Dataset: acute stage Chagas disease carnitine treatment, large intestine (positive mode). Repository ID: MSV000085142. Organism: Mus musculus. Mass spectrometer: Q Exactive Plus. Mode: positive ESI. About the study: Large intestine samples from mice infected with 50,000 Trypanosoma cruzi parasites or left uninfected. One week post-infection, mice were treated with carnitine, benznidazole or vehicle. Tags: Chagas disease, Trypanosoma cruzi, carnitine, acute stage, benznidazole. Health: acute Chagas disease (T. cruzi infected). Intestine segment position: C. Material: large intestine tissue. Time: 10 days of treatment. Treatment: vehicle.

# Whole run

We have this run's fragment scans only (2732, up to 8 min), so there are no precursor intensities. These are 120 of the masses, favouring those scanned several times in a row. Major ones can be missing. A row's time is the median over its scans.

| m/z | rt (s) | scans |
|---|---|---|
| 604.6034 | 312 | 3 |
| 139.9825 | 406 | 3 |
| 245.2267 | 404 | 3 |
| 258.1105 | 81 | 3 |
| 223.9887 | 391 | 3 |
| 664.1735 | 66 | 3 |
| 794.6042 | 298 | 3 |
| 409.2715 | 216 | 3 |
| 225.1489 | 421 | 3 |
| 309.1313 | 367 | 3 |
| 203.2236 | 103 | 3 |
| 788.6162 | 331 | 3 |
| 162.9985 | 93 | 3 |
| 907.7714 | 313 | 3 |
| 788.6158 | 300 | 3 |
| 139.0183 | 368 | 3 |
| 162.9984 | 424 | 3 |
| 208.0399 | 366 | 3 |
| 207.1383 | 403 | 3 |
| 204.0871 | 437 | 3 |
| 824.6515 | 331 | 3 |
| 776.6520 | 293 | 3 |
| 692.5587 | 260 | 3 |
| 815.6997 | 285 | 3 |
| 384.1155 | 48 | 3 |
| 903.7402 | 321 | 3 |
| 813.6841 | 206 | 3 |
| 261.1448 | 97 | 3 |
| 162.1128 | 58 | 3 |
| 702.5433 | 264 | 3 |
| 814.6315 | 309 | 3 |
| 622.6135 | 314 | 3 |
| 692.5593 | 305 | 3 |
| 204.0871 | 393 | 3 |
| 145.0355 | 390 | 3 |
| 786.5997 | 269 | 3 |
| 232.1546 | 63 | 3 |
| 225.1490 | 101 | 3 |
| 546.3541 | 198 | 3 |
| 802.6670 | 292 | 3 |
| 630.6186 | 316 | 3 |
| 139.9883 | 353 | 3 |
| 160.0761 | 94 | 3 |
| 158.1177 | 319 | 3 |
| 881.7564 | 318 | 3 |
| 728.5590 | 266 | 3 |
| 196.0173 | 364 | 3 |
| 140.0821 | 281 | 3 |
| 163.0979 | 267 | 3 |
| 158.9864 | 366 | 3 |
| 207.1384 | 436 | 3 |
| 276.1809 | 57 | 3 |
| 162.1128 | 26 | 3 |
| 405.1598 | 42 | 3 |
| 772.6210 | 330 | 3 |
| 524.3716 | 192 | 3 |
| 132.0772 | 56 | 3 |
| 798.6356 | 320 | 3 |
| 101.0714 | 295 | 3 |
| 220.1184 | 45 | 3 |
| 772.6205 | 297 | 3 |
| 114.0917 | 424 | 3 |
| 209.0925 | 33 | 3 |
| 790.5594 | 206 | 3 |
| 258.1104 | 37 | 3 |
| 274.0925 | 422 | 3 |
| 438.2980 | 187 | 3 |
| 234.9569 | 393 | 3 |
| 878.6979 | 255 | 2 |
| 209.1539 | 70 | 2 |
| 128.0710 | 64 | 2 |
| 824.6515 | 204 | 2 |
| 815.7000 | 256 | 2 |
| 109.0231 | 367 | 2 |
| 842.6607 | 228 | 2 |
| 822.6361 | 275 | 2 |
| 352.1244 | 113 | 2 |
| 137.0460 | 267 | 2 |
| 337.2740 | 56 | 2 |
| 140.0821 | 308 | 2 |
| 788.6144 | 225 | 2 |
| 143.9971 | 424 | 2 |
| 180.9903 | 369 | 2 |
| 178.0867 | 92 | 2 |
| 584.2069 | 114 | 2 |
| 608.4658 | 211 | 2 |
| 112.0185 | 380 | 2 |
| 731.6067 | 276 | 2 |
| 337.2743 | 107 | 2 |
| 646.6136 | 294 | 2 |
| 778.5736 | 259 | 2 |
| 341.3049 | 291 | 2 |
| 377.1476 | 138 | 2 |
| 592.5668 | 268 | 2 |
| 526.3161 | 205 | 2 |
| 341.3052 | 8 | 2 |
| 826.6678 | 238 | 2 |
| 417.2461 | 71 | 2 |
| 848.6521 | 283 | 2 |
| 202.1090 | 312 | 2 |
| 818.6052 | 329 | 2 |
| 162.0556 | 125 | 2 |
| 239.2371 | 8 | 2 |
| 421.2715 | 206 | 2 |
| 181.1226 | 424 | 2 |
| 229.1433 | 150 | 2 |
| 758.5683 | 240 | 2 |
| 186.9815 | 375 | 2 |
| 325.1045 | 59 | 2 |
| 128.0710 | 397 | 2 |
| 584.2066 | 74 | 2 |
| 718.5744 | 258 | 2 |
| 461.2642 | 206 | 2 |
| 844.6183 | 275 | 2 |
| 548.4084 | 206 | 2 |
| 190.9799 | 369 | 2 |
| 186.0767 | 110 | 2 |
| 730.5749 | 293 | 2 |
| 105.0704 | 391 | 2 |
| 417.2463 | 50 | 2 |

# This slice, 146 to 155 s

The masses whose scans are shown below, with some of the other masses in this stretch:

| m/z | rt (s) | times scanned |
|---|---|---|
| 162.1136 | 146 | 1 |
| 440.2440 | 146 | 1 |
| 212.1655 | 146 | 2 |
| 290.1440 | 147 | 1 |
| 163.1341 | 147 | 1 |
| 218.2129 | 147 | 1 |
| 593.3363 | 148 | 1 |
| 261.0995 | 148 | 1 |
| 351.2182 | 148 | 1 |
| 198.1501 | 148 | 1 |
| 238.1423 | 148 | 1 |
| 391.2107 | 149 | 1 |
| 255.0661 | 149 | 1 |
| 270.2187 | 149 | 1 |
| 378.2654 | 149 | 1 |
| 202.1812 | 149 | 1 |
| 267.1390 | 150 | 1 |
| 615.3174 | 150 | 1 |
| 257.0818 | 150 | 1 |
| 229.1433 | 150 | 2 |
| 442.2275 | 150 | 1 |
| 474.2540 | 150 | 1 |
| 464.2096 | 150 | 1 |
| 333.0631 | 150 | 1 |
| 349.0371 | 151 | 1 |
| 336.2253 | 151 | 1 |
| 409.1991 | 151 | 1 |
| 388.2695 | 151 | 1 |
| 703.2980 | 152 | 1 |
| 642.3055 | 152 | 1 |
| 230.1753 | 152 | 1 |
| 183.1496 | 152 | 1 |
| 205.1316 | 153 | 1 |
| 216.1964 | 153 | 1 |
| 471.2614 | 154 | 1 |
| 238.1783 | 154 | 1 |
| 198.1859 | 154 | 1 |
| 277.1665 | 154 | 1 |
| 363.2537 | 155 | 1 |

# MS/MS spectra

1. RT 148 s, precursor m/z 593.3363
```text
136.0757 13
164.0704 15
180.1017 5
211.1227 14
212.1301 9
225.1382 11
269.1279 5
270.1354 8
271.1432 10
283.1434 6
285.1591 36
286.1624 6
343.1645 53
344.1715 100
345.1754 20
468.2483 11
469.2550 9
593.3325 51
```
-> Ion C33H45N4O6+, likely [M+H]+ of C33H44N4O6; structure open.
Peak formulas, by exact mass:
- m/z 136.0757 C8H10NO+
- m/z 164.0704 C9H10NO2+
- m/z 180.1017 C10H14NO2+
- m/z 211.1227 C14H15N2+
- m/z 225.1382 C15H17N2+
- m/z 269.1279 C16H17N2O2+
- m/z 270.1354 C13H20NO5+
- m/z 285.1591 C17H21N2O2+
- m/z 343.1645 C19H23N2O4+
- m/z 344.1715 C14H24N4O6+•
- m/z 468.2483 C26H34N3O5+
- m/z 593.3325 C33H45N4O6+ precursor
Candidates for C33H44N4O6 [M+H]+, with the chance of each:
- CCC1=C(C)C(=O)NC1CC1=NC(=Cc2[nH]c(CC3NC(=O)C(CC)C3C)c(C)c2CCC(=O)O)C(CCC(=O)O)=C1C (in silico) 0.12
- CCC=C(C)C(Cc1[nH]c(C=C2N=C(CC3NC(=O)C(C)=C3CC)C(C)=C2CCC(=O)O)c(CCC(=O)O)c1C)NC=O 0.04
- not listed 0.84

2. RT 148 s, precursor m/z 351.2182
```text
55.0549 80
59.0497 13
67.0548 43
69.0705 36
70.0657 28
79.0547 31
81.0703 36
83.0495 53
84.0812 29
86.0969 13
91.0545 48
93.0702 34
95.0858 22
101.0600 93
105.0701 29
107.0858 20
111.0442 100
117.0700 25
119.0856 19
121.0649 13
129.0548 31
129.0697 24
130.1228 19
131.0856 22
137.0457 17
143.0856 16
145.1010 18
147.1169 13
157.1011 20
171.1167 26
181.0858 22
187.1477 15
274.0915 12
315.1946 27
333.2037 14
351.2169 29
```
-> Small ions: 171.1167 C13H15+, 157.1011 C12H13+, 147.1169 C11H15+, 145.1010 C11H13+, 143.0856 C11H11+, 131.0856 C10H11+, 129.0697 C10H9+, 129.0548 C6H9O3+, 121.0649 C8H9O+, 119.0856 C9H11+, 117.0700 C9H9+, 111.0442 C6H7O2+, 107.0858 C8H11+, 105.0701 C8H9+, 101.0600 C5H9O2+, 95.0858 C7H11+, 93.0702 C7H9+, 91.0545 C7H7+, 86.0969 C5H12N+, 84.0812 C5H10N+, 83.0495 C5H7O+, 81.0703 C6H9+, 79.0547 C6H7+, 70.0657 C4H8N+, 69.0705 C5H9+, 67.0548 C5H7+, 59.0497 C3H7O+, 55.0549 C4H7+. Formula: undetermined. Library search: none.

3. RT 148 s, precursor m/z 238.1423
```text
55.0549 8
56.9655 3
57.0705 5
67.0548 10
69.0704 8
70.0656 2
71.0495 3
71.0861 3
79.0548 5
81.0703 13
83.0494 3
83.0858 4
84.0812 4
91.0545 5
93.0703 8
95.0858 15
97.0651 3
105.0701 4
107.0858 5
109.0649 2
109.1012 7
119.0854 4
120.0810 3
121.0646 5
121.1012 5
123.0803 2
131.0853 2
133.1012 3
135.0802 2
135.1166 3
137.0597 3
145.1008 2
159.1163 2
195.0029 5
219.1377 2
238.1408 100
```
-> Ion C11H21NNaO3+, likely [M+Na]+ of C11H21NO3; structure open. Another ion of the same compound would help confirm this.
Peak formulas, by exact mass:
- m/z 55.0549 C4H7+
- m/z 57.0705 C4H9+
- m/z 67.0548 C5H7+
- m/z 69.0704 C5H9+
- m/z 70.0656 C4H8N+
- m/z 71.0495 C4H7O+
- m/z 71.0861 C5H11+
- m/z 79.0548 C6H7+
- m/z 81.0703 C6H9+
- m/z 83.0494 C5H7O+
- m/z 83.0858 C6H11+
- m/z 84.0812 C5H10N+
- m/z 91.0545 C7H7+
- m/z 93.0703 C7H9+
- m/z 95.0858 C7H11+
- m/z 97.0651 C6H9O+
- m/z 105.0701 C8H9+
- m/z 107.0858 C8H11+
- m/z 109.0649 C7H9O+
- m/z 109.1012 C8H13+
- m/z 119.0854 C9H11+
- m/z 120.0810 C8H10N+
- m/z 121.0646 C8H9O+
- m/z 121.1012 C9H13+
- m/z 123.0803 C8H11O+
- m/z 131.0853 C10H11+
- m/z 133.1012 C10H13+
- m/z 135.0802 C9H11O+
- m/z 135.1166 C10H15+
- m/z 137.0597 C8H9O2+
- m/z 145.1008 C11H13+
- m/z 238.1408 C11H21NNaO3+ precursor

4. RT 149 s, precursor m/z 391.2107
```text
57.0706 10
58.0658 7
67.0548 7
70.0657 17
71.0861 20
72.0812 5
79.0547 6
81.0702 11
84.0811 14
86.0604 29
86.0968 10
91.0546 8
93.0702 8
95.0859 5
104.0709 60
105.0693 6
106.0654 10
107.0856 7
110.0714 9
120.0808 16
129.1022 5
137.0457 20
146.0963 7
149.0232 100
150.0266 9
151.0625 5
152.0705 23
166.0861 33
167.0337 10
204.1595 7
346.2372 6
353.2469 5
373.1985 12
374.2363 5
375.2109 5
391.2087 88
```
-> Small ions: 146.0963 C10H12N+, 120.0808 C8H10N+, 110.0714 C5H8N3+, 107.0856 C8H11+, 106.0654 C7H8N+, 104.0709 C4H10NO2+, 95.0859 C7H11+, 93.0702 C7H9+, 91.0546 C7H7+, 86.0968 C5H12N+, 86.0604 C4H8NO+, 84.0811 C5H10N+, 81.0702 C6H9+, 79.0547 C6H7+, 72.0812 C4H10N+, 71.0861 C5H11+, 70.0657 C4H8N+, 67.0548 C5H7+, 58.0658 C3H8N+, 57.0706 C4H9+. Formula: undetermined. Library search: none.

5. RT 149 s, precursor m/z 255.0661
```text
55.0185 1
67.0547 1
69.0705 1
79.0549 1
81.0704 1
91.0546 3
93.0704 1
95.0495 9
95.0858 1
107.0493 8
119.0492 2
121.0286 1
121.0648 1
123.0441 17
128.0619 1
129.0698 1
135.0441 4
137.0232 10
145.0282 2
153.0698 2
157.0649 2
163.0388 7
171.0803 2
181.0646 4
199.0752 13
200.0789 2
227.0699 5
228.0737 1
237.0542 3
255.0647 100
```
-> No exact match. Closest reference: Dihydrodaidzein, O=C1c2ccc(O)cc2OCC1c1ccc(O)cc1 ([M+H]+ 257.0808), shifted by -2.0157 (-H2). So [M+H]+ of C15H10O4. Treat the relationship as a lead only.
Peak formulas, by exact mass:
- m/z 91.0546 C7H7+
- m/z 107.0493 C7H7O+
- m/z 119.0492 C8H7O+
- m/z 121.0286 C7H5O2+
- m/z 123.0441 C7H7O2+
- m/z 135.0441 C8H7O2+
- m/z 137.0232 C7H5O3+
- m/z 145.0282 C9H5O2+
- m/z 153.0698 C12H9+
- m/z 163.0388 C9H7O3+ loss of C6H4O
- m/z 181.0646 C13H9O+ loss of C2H2O3
- m/z 199.0752 C13H11O2+ loss of C2O2
- m/z 227.0699 C14H11O3+ loss of CO
- m/z 237.0542 C15H9O3+ loss of H2O
- m/z 255.0647 C15H11O4+ precursor

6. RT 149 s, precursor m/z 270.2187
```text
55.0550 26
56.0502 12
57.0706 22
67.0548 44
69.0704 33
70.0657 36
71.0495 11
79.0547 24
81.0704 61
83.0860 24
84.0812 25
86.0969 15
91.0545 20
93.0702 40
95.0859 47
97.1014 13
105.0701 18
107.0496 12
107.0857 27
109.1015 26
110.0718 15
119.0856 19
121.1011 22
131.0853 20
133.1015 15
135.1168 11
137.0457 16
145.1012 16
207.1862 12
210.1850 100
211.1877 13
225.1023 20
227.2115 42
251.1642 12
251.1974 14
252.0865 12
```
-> Small ions: 135.1168 C10H15+, 133.1015 C10H13+, 121.1011 C9H13+, 119.0856 C9H11+, 109.1015 C8H13+, 107.0857 C8H11+, 105.0701 C8H9+, 97.1014 C7H13+, 95.0859 C7H11+, 93.0702 C7H9+, 91.0545 C7H7+, 86.0969 C5H12N+, 84.0812 C5H10N+, 83.0860 C6H11+, 81.0704 C6H9+, 79.0547 C6H7+, 71.0495 C4H7O+, 70.0657 C4H8N+, 69.0704 C5H9+, 67.0548 C5H7+, 57.0706 C4H9+, 56.0502 C3H6N+, 55.0550 C4H7+. Candidate ion formulas, none certain: C14H28N3O2+ 0.14. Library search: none.

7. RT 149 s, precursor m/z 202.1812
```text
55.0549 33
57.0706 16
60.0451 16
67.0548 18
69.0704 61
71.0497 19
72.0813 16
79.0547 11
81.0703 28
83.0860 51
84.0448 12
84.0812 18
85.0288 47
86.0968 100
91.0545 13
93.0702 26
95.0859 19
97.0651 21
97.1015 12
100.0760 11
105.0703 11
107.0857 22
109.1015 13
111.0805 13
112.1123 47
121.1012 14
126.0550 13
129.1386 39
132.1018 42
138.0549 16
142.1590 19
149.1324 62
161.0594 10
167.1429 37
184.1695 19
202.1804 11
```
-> Ion formula C11H24NO2+; adduct and structure open.
Peak formulas, by exact mass:
- m/z 55.0549 C4H7+
- m/z 57.0706 C4H9+
- m/z 60.0451 C2H6NO+
- m/z 67.0548 C5H7+
- m/z 69.0704 C5H9+
- m/z 71.0497 C4H7O+
- m/z 72.0813 C4H10N+
- m/z 79.0547 C6H7+
- m/z 81.0703 C6H9+
- m/z 83.0860 C6H11+
- m/z 84.0448 C4H6NO+
- m/z 84.0812 C5H10N+
- m/z 85.0288 C4H5O2+
- m/z 86.0968 C5H12N+
- m/z 91.0545 C7H7+
- m/z 93.0702 C7H9+
- m/z 95.0859 C7H11+
- m/z 97.0651 C6H9O+
- m/z 97.1015 C7H13+
- m/z 100.0760 C5H10NO+
- m/z 105.0703 C8H9+
- m/z 107.0857 C8H11+
- m/z 109.1015 C8H13+
- m/z 111.0805 C7H11O+
- m/z 112.1123 C7H14N+ loss of C4H10O2
- m/z 121.1012 C9H13+
- m/z 132.1018 C6H14NO2+ loss of C5H10
- m/z 142.1590 C9H20N+ loss of C2H4O2
- m/z 149.1324 C11H17+ loss of 2 H2O + NH3
- m/z 167.1429 C11H19O+ loss of H2O + NH3
- m/z 184.1695 C11H22NO+ loss of H2O
- m/z 202.1804 C11H24NO2+ precursor

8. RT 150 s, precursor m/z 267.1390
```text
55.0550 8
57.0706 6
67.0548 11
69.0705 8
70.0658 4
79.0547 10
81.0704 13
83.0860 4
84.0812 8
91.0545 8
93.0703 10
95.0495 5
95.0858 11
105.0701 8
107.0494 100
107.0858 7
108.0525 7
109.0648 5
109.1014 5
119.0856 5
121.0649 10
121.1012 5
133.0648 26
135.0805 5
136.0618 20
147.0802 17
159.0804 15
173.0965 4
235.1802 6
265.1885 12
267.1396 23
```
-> Candidate ion formulas, none certain: C18H19O2+ 0.53. If C18H19O2+: fragment formulas: 173.0965 C12H13O+, 159.0804 C11H11O+, 147.0802 C10H11O+, 135.0805 C9H11O+, 133.0648 C9H9O+, 121.1012 C9H13+, 121.0649 C8H9O+, 119.0856 C9H11+, 109.1014 C8H13+, 109.0648 C7H9O+, 107.0858 C8H11+, 107.0494 C7H7O+, 105.0701 C8H9+, 95.0858 C7H11+, 95.0495 C6H7O+, 93.0703 C7H9+, 91.0545 C7H7+, 83.0860 C6H11+, 81.0704 C6H9+, 79.0547 C6H7+, 69.0705 C5H9+, 67.0548 C5H7+, 57.0706 C4H9+, 55.0550 C4H7+. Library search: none.

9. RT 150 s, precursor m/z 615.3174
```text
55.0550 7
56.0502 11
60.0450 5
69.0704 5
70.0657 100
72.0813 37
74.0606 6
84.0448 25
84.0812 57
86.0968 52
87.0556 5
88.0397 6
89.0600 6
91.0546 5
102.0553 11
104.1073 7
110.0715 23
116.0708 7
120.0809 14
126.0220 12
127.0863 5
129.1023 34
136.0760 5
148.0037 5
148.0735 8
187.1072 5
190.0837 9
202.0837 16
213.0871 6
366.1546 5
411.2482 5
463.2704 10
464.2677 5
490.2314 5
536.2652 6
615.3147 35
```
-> Elutes with scan 1, and the two masses fit one molecule, C33H44N4O6, as [M+H]+ there and [M+Na]+ here. The ion is then C33H44N4NaO6+.
Peak formulas, by exact mass:
- m/z 55.0550 C4H7+
- m/z 56.0502 C3H6N+
- m/z 60.0450 C2H6NO+
- m/z 69.0704 C5H9+
- m/z 70.0657 C4H8N+
- m/z 72.0813 C4H10N+
- m/z 74.0606 C3H8NO+
- m/z 84.0448 C4H6NO+
- m/z 84.0812 C5H10N+
- m/z 86.0968 C5H12N+
- m/z 87.0556 C3H7N2O+
- m/z 88.0397 C3H6NO2+
- m/z 91.0546 C7H7+
- m/z 102.0553 C4H8NO2+
- m/z 104.1073 C5H14NO+
- m/z 110.0715 C5H8N3+
- m/z 116.0708 C5H10NO2+
- m/z 120.0809 C8H10N+
- m/z 127.0863 C6H11N2O+
- m/z 129.1023 C6H13N2O+
- m/z 136.0760 C8H10NO+
- m/z 148.0735 C7H11NNaO+
- m/z 187.1072 C8H15N2O3+
- m/z 190.0837 C9H13NNaO2+
- m/z 213.0871 C9H13N2O4+
- m/z 464.2677 C29H35N3NaO+
- m/z 490.2314 C26H33N3NaO5+
- m/z 615.3147 C33H44N4NaO6+ precursor

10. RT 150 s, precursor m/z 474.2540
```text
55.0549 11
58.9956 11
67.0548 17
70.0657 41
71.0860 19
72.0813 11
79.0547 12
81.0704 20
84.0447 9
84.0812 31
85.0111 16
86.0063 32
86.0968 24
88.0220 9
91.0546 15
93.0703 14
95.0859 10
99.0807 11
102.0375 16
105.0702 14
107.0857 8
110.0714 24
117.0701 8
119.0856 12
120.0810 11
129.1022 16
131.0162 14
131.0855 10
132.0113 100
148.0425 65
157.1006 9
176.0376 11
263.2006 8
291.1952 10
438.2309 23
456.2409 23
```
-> Ion C23H40NO7S+, likely [M+H]+ of C23H39NO7S; structure open.
Peak formulas, by exact mass:
- m/z 55.0549 C4H7+
- m/z 58.9956 C2H3S+
- m/z 67.0548 C5H7+
- m/z 70.0657 C4H8N+
- m/z 71.0860 C5H11+
- m/z 72.0813 C4H10N+
- m/z 79.0547 C6H7+
- m/z 81.0704 C6H9+
- m/z 84.0447 C4H6NO+
- m/z 84.0812 C5H10N+
- m/z 85.0111 C4H5S+
- m/z 86.0063 C3H4NS+
- m/z 86.0968 C5H12N+
- m/z 88.0220 C3H6NS+
- m/z 91.0546 C7H7+
- m/z 93.0703 C7H9+
- m/z 95.0859 C7H11+
- m/z 99.0807 C6H11O+
- m/z 102.0375 C4H8NS+
- m/z 105.0702 C8H9+
- m/z 107.0857 C8H11+
- m/z 117.0701 C9H9+
- m/z 119.0856 C9H11+
- m/z 120.0810 C8H10N+
- m/z 131.0162 C5H7O2S+
- m/z 131.0855 C10H11+
- m/z 132.0113 C4H6NO2S+
- m/z 148.0425 C5H10NO2S+
- m/z 157.1006 C12H13+
- m/z 176.0376 C6H10NO3S+
- m/z 263.2006 C17H27O2+
- m/z 291.1952 C18H27O3+
- m/z 438.2309 C23H36NO5S+ loss of 2 H2O
- m/z 456.2409 C23H38NO6S+ loss of H2O

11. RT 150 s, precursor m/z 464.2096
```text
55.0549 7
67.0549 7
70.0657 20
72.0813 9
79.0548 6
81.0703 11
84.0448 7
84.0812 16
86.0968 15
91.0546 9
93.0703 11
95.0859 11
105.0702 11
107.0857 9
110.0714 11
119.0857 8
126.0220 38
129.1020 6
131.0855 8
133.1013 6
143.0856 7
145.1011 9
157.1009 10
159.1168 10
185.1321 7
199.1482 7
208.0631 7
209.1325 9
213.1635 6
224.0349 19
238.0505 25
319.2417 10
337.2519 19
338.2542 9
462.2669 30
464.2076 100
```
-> Small ions: 159.1168 C12H15+, 157.1009 C12H13+, 145.1011 C11H13+, 143.0856 C11H11+, 133.1013 C10H13+, 131.0855 C10H11+, 119.0857 C9H11+, 110.0714 C5H8N3+, 107.0857 C8H11+, 105.0702 C8H9+, 95.0859 C7H11+, 93.0703 C7H9+, 91.0546 C7H7+, 86.0968 C5H12N+, 84.0812 C5H10N+, 84.0448 C4H6NO+, 81.0703 C6H9+, 79.0548 C6H7+, 72.0813 C4H10N+, 70.0657 C4H8N+, 67.0549 C5H7+, 55.0549 C4H7+. Formula: undetermined. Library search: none.

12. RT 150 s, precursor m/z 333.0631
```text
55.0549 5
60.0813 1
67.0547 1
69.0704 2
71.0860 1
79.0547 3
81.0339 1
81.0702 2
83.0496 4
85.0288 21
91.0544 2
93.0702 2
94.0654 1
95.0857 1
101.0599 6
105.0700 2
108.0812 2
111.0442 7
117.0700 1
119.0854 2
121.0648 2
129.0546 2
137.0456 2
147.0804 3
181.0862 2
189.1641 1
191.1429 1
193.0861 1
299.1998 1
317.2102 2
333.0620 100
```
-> Small ions: 119.0854 C9H11+, 111.0442 C6H7O2+, 108.0812 C7H10N+, 105.0700 C8H9+, 101.0599 C5H9O2+, 93.0702 C7H9+, 91.0544 C7H7+, 85.0288 C4H5O2+, 83.0496 C5H7O+, 81.0702 C6H9+, 81.0339 C5H5O+, 79.0547 C6H7+, 71.0860 C5H11+, 69.0704 C5H9+, 67.0547 C5H7+, 60.0813 C3H10N+, 55.0549 C4H7+. Candidate ion formulas, none certain: C13H17O8S+ 0.14. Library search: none.

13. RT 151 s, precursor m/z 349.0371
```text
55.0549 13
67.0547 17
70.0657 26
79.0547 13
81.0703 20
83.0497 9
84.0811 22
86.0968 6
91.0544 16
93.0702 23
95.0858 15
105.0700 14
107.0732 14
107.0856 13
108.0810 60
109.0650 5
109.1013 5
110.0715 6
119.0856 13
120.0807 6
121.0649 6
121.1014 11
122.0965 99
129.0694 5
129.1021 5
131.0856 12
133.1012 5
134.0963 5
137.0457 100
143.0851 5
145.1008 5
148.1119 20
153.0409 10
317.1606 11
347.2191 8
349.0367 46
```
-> Likely Sulfadimethoxine, COc1cc(NS(=O)(=O)c2ccc(N)cc2)nc(OC)n1 (C12H14N4O4S, [M+K]+). A better scan would help confirm this.
Peak formulas, by exact mass:
- m/z 55.0549 C4H7+
- m/z 67.0547 C5H7+
- m/z 70.0657 C4H8N+
- m/z 79.0547 C6H7+
- m/z 81.0703 C6H9+
- m/z 83.0497 C5H7O+
- m/z 84.0811 C5H10N+
- m/z 91.0544 C7H7+
- m/z 93.0702 C7H9+
- m/z 95.0858 C7H11+
- m/z 105.0700 C8H9+
- m/z 107.0732 C7H9N+•
- m/z 107.0856 C8H11+
- m/z 108.0810 C7H10N+
- m/z 109.0650 C7H9O+
- m/z 109.1013 C8H13+
- m/z 110.0715 C5H8N3+
- m/z 119.0856 C9H11+
- m/z 120.0807 C8H10N+
- m/z 121.0649 C8H9O+
- m/z 121.1014 C9H13+
- m/z 122.0965 C8H12N+
- m/z 129.0694 C10H9+
- m/z 131.0856 C10H11+
- m/z 133.1012 C10H13+
- m/z 134.0963 C9H12N+
- m/z 137.0457 C5H5N4O+
- m/z 148.1119 C10H14N+
- m/z 153.0409 C5H5N4O2+
- m/z 349.0367 C12H14KN4O4S+ precursor
Candidates for C12H14N4O4S [M+K]+, with the chance of each:
- Sulfadimethoxine, COc1cc(NS(=O)(=O)c2ccc(N)cc2)nc(OC)n1 0.75
- not listed 0.25

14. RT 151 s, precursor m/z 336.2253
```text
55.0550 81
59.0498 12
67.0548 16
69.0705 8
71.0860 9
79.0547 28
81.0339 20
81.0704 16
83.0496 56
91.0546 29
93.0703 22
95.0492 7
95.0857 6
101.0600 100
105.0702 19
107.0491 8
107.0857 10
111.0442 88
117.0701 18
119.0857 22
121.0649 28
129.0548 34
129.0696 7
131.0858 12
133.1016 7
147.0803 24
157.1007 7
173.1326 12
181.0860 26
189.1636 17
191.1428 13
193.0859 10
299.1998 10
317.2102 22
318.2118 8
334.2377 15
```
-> Ion formula C20H31O4+; adduct and structure open. The selected precursor is its M+1 isotope peak.

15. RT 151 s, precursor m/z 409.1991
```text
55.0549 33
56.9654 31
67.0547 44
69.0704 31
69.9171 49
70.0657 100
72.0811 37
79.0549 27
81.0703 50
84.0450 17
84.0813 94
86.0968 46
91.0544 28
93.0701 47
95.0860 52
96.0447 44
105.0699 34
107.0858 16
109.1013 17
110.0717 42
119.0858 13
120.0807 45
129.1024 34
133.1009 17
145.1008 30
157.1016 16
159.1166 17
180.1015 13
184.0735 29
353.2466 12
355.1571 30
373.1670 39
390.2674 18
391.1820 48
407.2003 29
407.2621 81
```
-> Small ions: 159.1166 C12H15+, 157.1016 C12H13+, 145.1008 C11H13+, 133.1009 C10H13+, 120.0807 C8H10N+, 119.0858 C9H11+, 110.0717 C5H8N3+, 109.1013 C8H13+, 107.0858 C8H11+, 105.0699 C8H9+, 96.0447 C5H6NO+, 95.0860 C7H11+, 93.0701 C7H9+, 91.0544 C7H7+, 86.0968 C5H12N+, 84.0813 C5H10N+, 84.0450 C4H6NO+, 81.0703 C6H9+, 79.0549 C6H7+, 72.0811 C4H10N+, 70.0657 C4H8N+, 69.0704 C5H9+, 67.0547 C5H7+, 55.0549 C4H7+. Formula: undetermined. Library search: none.

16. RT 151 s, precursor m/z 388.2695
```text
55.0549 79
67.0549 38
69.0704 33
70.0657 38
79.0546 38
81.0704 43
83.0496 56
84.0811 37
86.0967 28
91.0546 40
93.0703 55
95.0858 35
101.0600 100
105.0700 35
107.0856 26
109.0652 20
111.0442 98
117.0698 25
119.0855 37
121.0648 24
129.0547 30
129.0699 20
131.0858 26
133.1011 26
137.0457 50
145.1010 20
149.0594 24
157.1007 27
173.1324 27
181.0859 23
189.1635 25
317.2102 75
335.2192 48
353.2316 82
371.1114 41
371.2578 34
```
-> Best ion formula, uncertain: C20H38NO6+.
Peak formulas, by exact mass:
- m/z 55.0549 C4H7+
- m/z 67.0549 C5H7+
- m/z 69.0704 C5H9+
- m/z 79.0546 C6H7+
- m/z 81.0704 C6H9+
- m/z 83.0496 C5H7O+
- m/z 91.0546 C7H7+
- m/z 93.0703 C7H9+
- m/z 95.0858 C7H11+
- m/z 101.0600 C5H9O2+
- m/z 105.0700 C8H9+
- m/z 107.0856 C8H11+
- m/z 109.0652 C7H9O+
- m/z 111.0442 C6H7O2+
- m/z 117.0698 C9H9+
- m/z 119.0855 C9H11+
- m/z 121.0648 C8H9O+
- m/z 129.0547 C6H9O3+
- m/z 129.0699 C10H9+
- m/z 131.0858 C10H11+
- m/z 133.1011 C10H13+
- m/z 137.0457 C4H9O5+
- m/z 145.1010 C11H13+
- m/z 149.0594 C9H9O2+
- m/z 157.1007 C12H13+
- m/z 173.1324 C13H17+
- m/z 181.0859 C10H13O3+
- m/z 189.1635 C14H21+
- m/z 353.2316 C20H33O5+ loss of H2O + NH3

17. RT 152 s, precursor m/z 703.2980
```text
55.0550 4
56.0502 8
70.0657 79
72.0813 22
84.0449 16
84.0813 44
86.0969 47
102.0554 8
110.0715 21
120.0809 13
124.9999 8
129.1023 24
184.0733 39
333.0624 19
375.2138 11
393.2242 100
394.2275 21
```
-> Small ions: 120.0809 C8H10N+, 110.0715 C5H8N3+, 102.0554 C4H8NO2+, 86.0969 C5H12N+, 84.0813 C5H10N+, 84.0449 C4H6NO+, 72.0813 C4H10N+, 70.0657 C4H8N+, 56.0502 C3H6N+. Formula: undetermined. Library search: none.

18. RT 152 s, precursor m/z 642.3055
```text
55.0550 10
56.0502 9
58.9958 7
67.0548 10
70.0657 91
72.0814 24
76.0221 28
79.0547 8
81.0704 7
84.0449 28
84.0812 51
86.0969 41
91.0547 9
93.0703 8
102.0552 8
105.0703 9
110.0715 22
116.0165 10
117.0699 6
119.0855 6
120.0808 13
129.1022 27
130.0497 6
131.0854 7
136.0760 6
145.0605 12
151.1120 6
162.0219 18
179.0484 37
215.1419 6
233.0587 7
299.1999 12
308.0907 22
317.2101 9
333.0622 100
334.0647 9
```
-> Ion C30H48N3O10S+, likely [M+H]+ of C30H47N3O10S; structure open.
Peak formulas, by exact mass:
- m/z 55.0550 C4H7+
- m/z 56.0502 C3H6N+
- m/z 58.9958 C2H3S+
- m/z 67.0548 C5H7+
- m/z 70.0657 C4H8N+
- m/z 72.0814 C4H10N+
- m/z 76.0221 C2H6NS+
- m/z 79.0547 C6H7+
- m/z 81.0704 C6H9+
- m/z 84.0449 C4H6NO+
- m/z 84.0812 C5H10N+
- m/z 86.0969 C5H12N+
- m/z 91.0547 C7H7+
- m/z 93.0703 C7H9+
- m/z 102.0552 C4H8NO2+
- m/z 105.0703 C8H9+
- m/z 110.0715 C5H8N3+
- m/z 116.0165 C4H6NOS+
- m/z 117.0699 C9H9+
- m/z 119.0855 C9H11+
- m/z 120.0808 C8H10N+
- m/z 129.1022 C6H13N2O+
- m/z 130.0497 C5H8NO3+
- m/z 131.0854 C10H11+
- m/z 136.0760 C8H10NO+
- m/z 145.0605 C5H9N2O3+
- m/z 151.1120 C10H15O+
- m/z 162.0219 C5H8NO3S+
- m/z 179.0484 C5H11N2O3S+
- m/z 308.0907 C10H18N3O6S+
Candidates for C30H47N3O10S [M+H]+, with the chance of each:
- prostaglandin J2-S-(S)-glutathione, CCCCCC(O)C=CC1C(=O)CC(SCC(NC(=O)CCC(N)C(=O)O)C(=O)NCC(=O)O)C1CC=CCCCC(=O)O 0.18
- prostaglandin A2-S-(R)-glutathione, CCCCCC(O)C=CC1C(SCC(NC(=O)CCC(N)C(=O)O)C(=O)NCC(=O)O)CC(=O)C1CC=CCCCC(=O)O 0.15
- not listed 0.67

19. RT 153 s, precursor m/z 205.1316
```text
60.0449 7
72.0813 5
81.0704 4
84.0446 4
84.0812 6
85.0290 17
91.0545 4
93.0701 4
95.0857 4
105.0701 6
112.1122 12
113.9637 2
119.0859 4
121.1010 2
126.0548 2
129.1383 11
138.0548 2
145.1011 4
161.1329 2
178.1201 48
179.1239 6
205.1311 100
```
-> Ion formula C10H18N2NaO+; adduct and structure open. A better scan would help confirm this.
Peak formulas, by exact mass:
- m/z 60.0449 C2H6NO+
- m/z 72.0813 C4H10N+
- m/z 81.0704 C6H9+
- m/z 84.0446 C4H6NO+
- m/z 84.0812 C5H10N+
- m/z 91.0545 C7H7+
- m/z 93.0701 C7H9+
- m/z 95.0857 C7H11+
- m/z 105.0701 C8H9+
- m/z 112.1122 C7H14N+ loss of C3H4NNaO
- m/z 119.0859 C9H11+
- m/z 121.1010 C9H13+ loss of CH5N2NaO
- m/z 129.1383 C7H17N2+ loss of C3HNaO
- m/z 178.1201 C9H17NNaO+ loss of HCN
- m/z 205.1311 C10H18N2NaO+ precursor

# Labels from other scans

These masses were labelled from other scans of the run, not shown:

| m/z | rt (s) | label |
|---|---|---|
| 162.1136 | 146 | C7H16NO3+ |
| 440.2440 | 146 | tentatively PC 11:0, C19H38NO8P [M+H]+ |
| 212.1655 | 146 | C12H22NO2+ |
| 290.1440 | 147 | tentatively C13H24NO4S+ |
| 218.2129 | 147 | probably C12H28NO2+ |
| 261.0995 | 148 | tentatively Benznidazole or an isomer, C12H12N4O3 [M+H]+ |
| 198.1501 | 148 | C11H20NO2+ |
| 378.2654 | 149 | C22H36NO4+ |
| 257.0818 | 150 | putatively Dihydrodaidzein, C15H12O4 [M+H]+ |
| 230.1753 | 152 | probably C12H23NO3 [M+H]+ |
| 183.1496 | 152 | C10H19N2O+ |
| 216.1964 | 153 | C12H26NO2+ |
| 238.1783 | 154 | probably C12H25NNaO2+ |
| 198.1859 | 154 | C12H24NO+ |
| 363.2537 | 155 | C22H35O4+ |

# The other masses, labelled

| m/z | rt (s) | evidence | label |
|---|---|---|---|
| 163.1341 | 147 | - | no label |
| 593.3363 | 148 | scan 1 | probably C33H44N4O6 [M+H]+ |
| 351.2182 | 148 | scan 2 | no label |
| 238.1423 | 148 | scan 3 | probably C11H21NO3 [M+Na]+ |
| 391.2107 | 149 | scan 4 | no label |
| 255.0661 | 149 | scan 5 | probably C15H10O4 [M+H]+ |
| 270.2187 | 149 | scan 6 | no label |
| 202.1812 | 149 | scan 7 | C11H24NO2+ |
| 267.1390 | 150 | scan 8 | no label |
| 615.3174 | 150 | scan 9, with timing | probably [M+Na]+ of the molecule that gives 593.3363 (C33H44N4O6) |
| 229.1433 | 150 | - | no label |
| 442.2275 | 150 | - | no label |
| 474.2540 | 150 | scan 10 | probably C23H39NO7S [M+H]+ |
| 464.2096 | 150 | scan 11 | no label |
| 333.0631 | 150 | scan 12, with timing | probably [M+Na]+ of the molecule that gives 349.0371 (likely Sulfadimethoxine), often an added standard |
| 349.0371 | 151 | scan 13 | likely Sulfadimethoxine, C12H14N4O4S [M+K]+, often an added standard |
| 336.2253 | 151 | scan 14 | perhaps an isotope peak of C20H31O4+ |
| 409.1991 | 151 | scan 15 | no label |
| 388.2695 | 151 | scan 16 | tentatively C20H38NO6+ |
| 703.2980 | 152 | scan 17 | no label |
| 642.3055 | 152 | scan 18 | probably C30H47N3O10S [M+H]+ |
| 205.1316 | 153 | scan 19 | probably C10H18N2NaO+ |
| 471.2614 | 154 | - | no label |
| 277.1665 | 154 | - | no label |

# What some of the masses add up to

- At 148 s, 2 masses probably come from one molecule, C33H44N4O6: 593.3363 [M+H]+ and 615.3174 [M+Na]+.
- At 151 s, 2 masses probably come from one molecule, likely Sulfadimethoxine (C12H14N4O4S), often an added standard: 349.0371 [M+K]+ and 333.0631 [M+Na]+.